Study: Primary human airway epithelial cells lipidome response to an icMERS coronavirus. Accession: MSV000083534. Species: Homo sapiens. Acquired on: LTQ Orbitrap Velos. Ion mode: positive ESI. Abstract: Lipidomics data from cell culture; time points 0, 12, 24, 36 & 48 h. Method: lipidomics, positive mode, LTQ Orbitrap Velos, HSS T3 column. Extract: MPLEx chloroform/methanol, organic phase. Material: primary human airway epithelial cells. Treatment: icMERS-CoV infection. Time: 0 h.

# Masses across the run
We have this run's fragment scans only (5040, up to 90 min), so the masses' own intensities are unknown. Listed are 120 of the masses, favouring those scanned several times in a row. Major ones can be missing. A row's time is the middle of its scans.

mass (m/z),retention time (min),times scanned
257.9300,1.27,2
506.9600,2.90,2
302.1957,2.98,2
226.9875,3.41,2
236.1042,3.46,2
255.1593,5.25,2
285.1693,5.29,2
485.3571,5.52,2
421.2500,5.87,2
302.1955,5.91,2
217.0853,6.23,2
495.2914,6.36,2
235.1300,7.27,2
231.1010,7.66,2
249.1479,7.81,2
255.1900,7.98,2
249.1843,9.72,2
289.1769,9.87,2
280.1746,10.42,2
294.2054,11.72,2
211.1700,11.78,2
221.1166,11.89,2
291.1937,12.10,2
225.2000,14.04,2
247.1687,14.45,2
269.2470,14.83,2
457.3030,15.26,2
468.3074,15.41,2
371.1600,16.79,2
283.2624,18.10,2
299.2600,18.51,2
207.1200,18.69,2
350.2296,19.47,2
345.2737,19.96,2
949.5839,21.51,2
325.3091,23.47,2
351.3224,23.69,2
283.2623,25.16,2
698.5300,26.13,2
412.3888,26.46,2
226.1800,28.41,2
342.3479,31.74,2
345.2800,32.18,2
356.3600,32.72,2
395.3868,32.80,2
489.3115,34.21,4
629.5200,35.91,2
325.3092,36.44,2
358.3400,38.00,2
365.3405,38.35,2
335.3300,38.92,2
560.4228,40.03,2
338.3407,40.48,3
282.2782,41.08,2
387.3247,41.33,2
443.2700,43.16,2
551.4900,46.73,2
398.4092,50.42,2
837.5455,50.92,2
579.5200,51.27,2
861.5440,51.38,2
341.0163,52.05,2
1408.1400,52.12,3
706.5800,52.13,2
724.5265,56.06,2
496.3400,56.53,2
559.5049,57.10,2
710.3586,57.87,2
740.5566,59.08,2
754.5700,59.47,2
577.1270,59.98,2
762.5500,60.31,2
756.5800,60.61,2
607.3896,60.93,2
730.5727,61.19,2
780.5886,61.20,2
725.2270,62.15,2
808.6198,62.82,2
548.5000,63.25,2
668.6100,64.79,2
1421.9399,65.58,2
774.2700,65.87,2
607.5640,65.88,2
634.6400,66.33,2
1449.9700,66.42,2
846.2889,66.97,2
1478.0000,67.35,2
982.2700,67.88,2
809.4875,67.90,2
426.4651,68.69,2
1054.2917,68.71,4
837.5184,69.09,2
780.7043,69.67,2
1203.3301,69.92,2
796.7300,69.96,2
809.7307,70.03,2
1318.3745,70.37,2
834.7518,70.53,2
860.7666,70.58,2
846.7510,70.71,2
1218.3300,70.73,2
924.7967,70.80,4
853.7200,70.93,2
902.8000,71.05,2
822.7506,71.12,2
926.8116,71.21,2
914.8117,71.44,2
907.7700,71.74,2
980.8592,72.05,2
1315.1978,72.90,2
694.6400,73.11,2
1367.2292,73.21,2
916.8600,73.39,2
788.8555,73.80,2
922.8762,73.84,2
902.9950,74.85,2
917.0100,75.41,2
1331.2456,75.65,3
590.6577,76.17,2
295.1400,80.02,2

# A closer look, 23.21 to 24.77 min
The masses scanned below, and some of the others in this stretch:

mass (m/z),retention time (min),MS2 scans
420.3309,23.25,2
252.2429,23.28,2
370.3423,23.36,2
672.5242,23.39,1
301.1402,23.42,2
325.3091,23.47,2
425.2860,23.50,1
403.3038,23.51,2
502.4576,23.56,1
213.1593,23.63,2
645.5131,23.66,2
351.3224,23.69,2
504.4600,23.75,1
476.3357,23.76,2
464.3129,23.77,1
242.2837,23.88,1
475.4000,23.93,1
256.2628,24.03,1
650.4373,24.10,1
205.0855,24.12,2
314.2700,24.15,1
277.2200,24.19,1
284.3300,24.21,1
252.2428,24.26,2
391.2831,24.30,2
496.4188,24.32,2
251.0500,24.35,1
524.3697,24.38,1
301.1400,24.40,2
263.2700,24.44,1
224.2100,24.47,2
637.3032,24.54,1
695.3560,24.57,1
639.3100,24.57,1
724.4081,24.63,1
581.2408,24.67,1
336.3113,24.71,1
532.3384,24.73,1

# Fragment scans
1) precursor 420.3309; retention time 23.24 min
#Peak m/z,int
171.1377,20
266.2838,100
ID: Best ion formula, uncertain: C22H46NO6+. Confidence 0.65.
Peak assignments: 171.1377 C10H19O2+ | 266.2838 C18H36N+

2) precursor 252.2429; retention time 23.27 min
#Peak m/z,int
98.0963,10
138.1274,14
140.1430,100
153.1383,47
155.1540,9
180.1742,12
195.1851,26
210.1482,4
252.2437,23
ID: Ion C15H30N3+, likely [M+H]+ of C15H29N3; structure open. Confidence 0.98.
Peak assignments: 98.0963 C6H12N+ | 138.1274 C9H16N+ | 140.1430 C9H18N+ | 153.1383 C9H17N2+ | 155.1540 C9H19N2+ | 180.1742 C12H22N+ | 195.1851 C12H23N2+ | 252.2437 C15H30N3+ precursor

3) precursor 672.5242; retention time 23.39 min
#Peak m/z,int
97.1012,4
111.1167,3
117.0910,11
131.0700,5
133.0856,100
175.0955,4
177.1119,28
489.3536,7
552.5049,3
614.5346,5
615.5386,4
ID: Ion C34H74NO11+, likely [M+NH4]+ of C34H70O11; structure open. Confidence 0.93. Likely class: Organooxygen compounds.
Chance of each structure for C34H70O11 [M+NH4]+: 0.49 CCCCCCCCCCCCCCOCCOCCOCCOCCOCCOCCOCCOCCOCCOCCO | 0.51 not listed
Peak assignments: 97.1012 C7H13+ | 117.0910 C6H13O2+ | 131.0700 C6H11O3+ | 133.0856 C6H13O3+ | 177.1119 C8H17O4+

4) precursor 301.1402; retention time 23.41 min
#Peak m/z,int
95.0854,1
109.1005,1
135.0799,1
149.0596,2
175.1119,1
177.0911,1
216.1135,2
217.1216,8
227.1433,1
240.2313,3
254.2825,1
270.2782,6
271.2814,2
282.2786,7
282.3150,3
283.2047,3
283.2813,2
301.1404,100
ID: Best ion formula, uncertain: C16H22NaO4+.

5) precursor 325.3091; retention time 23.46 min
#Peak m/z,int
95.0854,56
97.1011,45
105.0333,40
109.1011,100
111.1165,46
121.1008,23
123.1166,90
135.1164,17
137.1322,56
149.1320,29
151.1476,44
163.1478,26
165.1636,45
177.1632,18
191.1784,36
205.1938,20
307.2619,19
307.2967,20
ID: Ion C21H41O2+, likely [M+H]+ of C21H40O2; structure open. Confidence 0.88.
Peak assignments: 95.0854 C7H11+ | 97.1011 C7H13+ | 109.1011 C8H13+ | 111.1165 C8H15+ | 121.1008 C9H13+ | 123.1166 C9H15+ | 135.1164 C10H15+ | 137.1322 C10H17+ | 149.1320 C11H17+ | 151.1476 C11H19+ | 163.1478 C12H19+ | 165.1636 C12H21+ | 177.1632 C13H21+

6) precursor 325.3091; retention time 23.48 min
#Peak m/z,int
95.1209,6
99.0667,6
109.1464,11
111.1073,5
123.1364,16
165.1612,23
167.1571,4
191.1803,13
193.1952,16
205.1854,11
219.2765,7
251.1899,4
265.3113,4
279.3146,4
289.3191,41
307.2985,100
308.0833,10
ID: Ion C21H41O2+, likely [M+H]+ of C21H40O2; structure open. Some main peaks are unassigned, so the spectrum may be mixed.

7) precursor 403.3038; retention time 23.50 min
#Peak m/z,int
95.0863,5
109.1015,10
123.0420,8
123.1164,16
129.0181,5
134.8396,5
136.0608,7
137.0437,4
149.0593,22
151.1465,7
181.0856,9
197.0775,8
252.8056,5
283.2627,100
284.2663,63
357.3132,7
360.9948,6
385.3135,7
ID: Low-mass fragments fit 123.1164 C9H15+, 109.1015 C8H13+.

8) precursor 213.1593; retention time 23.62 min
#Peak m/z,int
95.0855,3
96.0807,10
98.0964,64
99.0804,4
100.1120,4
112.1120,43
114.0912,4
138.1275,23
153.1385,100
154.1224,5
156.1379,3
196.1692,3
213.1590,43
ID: Ion C11H21N2O2+, likely [M+H]+ of C11H20N2O2; structure open. Confidence 0.90.
Peak assignments: 96.0807 C6H10N+ | 98.0964 C6H12N+ | 112.1120 C7H14N+ | 114.0912 C6H12NO+ | 138.1275 C9H16N+ | 153.1385 C9H17N2+ | 154.1224 C9H16NO+ | 213.1590 C11H21N2O2+ precursor

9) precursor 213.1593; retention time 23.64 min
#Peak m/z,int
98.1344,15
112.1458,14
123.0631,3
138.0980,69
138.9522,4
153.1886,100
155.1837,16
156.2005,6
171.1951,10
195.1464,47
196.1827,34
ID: Ion formula C11H21N2O2+; adduct and structure open. A better scan would help confirm this. Some main peaks are unassigned, so the spectrum may be mixed.

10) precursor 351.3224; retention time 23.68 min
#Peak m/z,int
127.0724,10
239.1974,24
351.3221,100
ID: Ion C19H39N6+, likely [M+H]+ of C19H38N6; structure open. Confidence 0.80.
Chance of each structure for C19H38N6 [M+H]+: 0.18 CC(C)(C)CC(C)(C)Nc1nc(N)nc(NC(C)(C)CC(C)(C)C)n1 (in silico) | 0.82 not listed
Peak assignments: 239.1974 C11H23N6+ | 351.3221 C19H39N6+ precursor

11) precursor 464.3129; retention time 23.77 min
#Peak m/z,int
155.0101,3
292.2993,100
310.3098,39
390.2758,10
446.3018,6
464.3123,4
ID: Lipid LPE O-18:2 (C23H46NO6P, [M+H]+); chains and positions are not fixed. Confidence 0.95.
Peak assignments: 292.2993 C20H38N+ | 310.3098 C20H40NO+ | 390.2758 C20H41NO4P+ | 446.3018 C23H45NO5P+ | 464.3123 C23H47NO6P+ precursor

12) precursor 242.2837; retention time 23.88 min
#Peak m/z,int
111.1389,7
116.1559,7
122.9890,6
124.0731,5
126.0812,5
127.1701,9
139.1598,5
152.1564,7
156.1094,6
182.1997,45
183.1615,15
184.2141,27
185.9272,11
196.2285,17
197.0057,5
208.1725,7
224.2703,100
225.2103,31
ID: Best ion formula, uncertain: C16H36N+. Some main peaks are unassigned, so the spectrum may be mixed.

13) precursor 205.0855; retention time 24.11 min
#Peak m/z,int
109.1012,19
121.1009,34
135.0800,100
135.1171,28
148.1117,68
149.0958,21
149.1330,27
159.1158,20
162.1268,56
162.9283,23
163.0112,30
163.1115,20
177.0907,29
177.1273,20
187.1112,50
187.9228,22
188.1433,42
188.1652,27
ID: Best ion formula, uncertain: C12H13O3+. The call may need more than this one scan.

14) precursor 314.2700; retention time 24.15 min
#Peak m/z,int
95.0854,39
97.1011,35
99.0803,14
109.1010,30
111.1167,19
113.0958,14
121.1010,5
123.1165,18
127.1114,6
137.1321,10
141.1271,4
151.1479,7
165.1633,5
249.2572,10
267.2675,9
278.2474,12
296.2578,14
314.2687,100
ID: Low-mass fragments fit 165.1633 C12H21+, 151.1479 C11H19+, 141.1271 C9H17O+, 137.1321 C10H17+, 127.1114 C8H15O+, 123.1165 C9H15+, 113.0958 C7H13O+, 111.1167 C8H15+, 109.1010 C8H13+, 99.0803 C6H11O+, 97.1011 C7H13+, 95.0854 C7H11+.

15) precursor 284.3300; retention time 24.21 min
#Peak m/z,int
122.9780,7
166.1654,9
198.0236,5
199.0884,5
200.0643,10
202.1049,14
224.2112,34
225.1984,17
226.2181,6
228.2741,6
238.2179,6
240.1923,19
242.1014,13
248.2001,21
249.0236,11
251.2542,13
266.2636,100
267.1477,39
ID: Best ion formula, uncertain: C19H42N+. Some main peaks are unassigned, so the spectrum may be mixed.

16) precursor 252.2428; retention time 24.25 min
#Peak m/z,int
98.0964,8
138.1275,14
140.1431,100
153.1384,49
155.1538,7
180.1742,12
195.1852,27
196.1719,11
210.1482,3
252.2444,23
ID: Ion C15H30N3+, likely [M+H]+ of C15H29N3; structure open. Confidence 0.97.
Peak assignments: 98.0964 C6H12N+ | 138.1275 C9H16N+ | 140.1431 C9H18N+ | 153.1384 C9H17N2+ | 155.1538 C9H19N2+ | 180.1742 C12H22N+ | 195.1852 C12H23N2+ | 252.2444 C15H30N3+ precursor

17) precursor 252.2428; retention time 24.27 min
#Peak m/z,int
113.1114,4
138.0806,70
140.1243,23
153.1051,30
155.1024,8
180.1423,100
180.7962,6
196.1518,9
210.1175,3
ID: Ion formula C15H30N3+; adduct and structure open. A better scan would help confirm this. Some main peaks are unassigned, so the spectrum may be mixed.

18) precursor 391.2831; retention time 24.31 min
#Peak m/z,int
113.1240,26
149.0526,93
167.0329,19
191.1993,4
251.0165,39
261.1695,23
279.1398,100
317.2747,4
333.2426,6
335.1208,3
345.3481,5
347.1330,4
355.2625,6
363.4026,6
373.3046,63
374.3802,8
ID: Best ion formula, uncertain: C24H39O4+. Some main peaks are unassigned, so the spectrum may be mixed.

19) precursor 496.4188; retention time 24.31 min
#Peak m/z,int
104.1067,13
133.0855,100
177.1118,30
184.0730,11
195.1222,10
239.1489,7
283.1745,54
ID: Ion C26H58NO7+, likely [M+NH4]+ of C26H54O7; structure open. Confidence 0.96. Likely class: Organooxygen compounds.
Chance of each structure for C26H54O7 [M+NH4]+: 0.43 3,6,9,12,15,18-Hexaoxadotriacontan-1-ol, CCCCCCCCCCCCCCOCCOCCOCCOCCOCCOCCO | 0.07 CCCCCCCCCCCCC(C)OCCOCCOCCOCCOCCOCCO (in silico) | 0.50 not listed
Peak assignments: 195.1222 C8H19O5+ | 239.1489 C10H23O6+ | 283.1745 C12H27O7+

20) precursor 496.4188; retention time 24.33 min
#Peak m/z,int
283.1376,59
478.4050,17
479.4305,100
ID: Ion formula C26H58NO7+; adduct and structure open. A better scan would help confirm this. Some main peaks are unassigned, so the spectrum may be mixed.

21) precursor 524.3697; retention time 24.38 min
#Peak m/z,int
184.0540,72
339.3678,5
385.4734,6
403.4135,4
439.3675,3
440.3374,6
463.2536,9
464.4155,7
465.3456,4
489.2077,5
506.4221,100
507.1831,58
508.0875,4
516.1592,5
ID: Best ion formula, uncertain: C26H55NO7P+. Some main peaks are unassigned, so the spectrum may be mixed.

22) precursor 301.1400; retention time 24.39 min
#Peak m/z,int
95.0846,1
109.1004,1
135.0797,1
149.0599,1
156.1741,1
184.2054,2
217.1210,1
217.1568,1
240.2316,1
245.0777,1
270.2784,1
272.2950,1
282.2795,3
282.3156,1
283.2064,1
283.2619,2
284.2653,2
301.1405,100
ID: Best ion formula, uncertain: C16H22NaO4+. The call may need more than this one scan.

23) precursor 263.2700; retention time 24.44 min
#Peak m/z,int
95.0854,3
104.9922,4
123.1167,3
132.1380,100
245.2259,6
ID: Best ion formula, uncertain: C14H35N2O2+. Confidence 0.74.
Peak assignments: 132.1380 C7H18NO+

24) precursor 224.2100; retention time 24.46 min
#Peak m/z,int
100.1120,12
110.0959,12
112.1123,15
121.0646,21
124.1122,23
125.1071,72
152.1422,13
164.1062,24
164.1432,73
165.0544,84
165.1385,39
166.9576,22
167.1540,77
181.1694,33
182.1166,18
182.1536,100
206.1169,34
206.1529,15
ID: Low-mass fragments fit 167.1540 C10H19N2+, 164.1432 C11H18N+, 125.1071 C7H13N2+, 110.0959 C7H12N+, 100.1120 C6H14N+.

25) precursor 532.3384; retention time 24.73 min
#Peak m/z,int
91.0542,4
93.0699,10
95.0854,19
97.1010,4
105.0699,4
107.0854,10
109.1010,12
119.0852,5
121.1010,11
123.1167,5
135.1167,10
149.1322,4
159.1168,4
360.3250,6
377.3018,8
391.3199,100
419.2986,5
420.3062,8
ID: Level 3: LPE 22:3 | C27H50NO7P | [M+H]+.
Peak assignments: 93.0699 C7H9+ | 95.0854 C7H11+ | 97.1010 C7H13+ | 107.0854 C8H11+ | 109.1010 C8H13+ | 119.0852 C9H11+ | 121.1010 C9H13+ | 123.1167 C9H15+ | 135.1167 C10H15+ | 149.1322 C11H17+ | 159.1168 C12H15+ | 360.3250 C24H42NO+ | 391.3199 C25H43O3+

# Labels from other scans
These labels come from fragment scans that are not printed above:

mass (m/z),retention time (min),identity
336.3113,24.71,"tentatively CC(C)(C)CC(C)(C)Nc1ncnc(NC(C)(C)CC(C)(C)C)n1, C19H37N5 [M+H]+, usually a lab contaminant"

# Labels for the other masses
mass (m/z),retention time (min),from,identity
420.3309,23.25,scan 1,tentatively C22H46NO6+
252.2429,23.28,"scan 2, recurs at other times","probably C15H29N3 [M+H]+ (perhaps background, or a peak's tail)"
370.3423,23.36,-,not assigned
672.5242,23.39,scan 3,probably C34H70O11 [M+NH4]+
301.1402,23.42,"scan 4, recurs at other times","tentatively C16H22NaO4+ (perhaps background, or a peak's tail)"
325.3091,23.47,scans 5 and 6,probably C21H40O2 [M+H]+
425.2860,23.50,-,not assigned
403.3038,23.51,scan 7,not assigned
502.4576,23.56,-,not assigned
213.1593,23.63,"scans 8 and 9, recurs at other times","probably C11H20N2O2 [M+H]+ (perhaps background, or a peak's tail)"
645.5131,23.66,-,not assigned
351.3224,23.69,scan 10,probably C19H38N6 [M+H]+
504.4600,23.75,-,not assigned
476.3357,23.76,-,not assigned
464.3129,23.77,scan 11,"LPE O-18:2, C23H46NO6P [M+H]+"
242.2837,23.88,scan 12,tentatively C16H36N+ (the spectrum may be mixed)
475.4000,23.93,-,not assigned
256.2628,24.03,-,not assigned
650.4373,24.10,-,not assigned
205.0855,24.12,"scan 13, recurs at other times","tentatively C12H13O3+ (perhaps background, or a peak's tail)"
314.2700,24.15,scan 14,not assigned
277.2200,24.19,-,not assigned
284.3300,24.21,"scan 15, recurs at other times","tentatively C19H42N+ (the spectrum may be mixed) (perhaps background, or a peak's tail)"
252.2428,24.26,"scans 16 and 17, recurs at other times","probably C15H29N3 [M+H]+ (perhaps background, or a peak's tail)"
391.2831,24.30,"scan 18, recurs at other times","tentatively C24H39O4+ (the spectrum may be mixed) (perhaps background, or a peak's tail)"
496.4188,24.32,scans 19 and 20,probably C26H54O7 [M+NH4]+
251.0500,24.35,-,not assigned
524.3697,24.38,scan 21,tentatively C26H55NO7P+ (the spectrum may be mixed)
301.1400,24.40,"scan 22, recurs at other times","tentatively C16H22NaO4+ (perhaps background, or a peak's tail)"
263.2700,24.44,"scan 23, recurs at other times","tentatively C14H35N2O2+ (perhaps background, or a peak's tail)"
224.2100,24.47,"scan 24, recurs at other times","not assigned (perhaps background, or a peak's tail)"
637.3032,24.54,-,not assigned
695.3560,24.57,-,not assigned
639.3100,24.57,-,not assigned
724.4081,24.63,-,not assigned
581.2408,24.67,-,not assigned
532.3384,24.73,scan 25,"LPE 22:3, C27H50NO7P [M+H]+"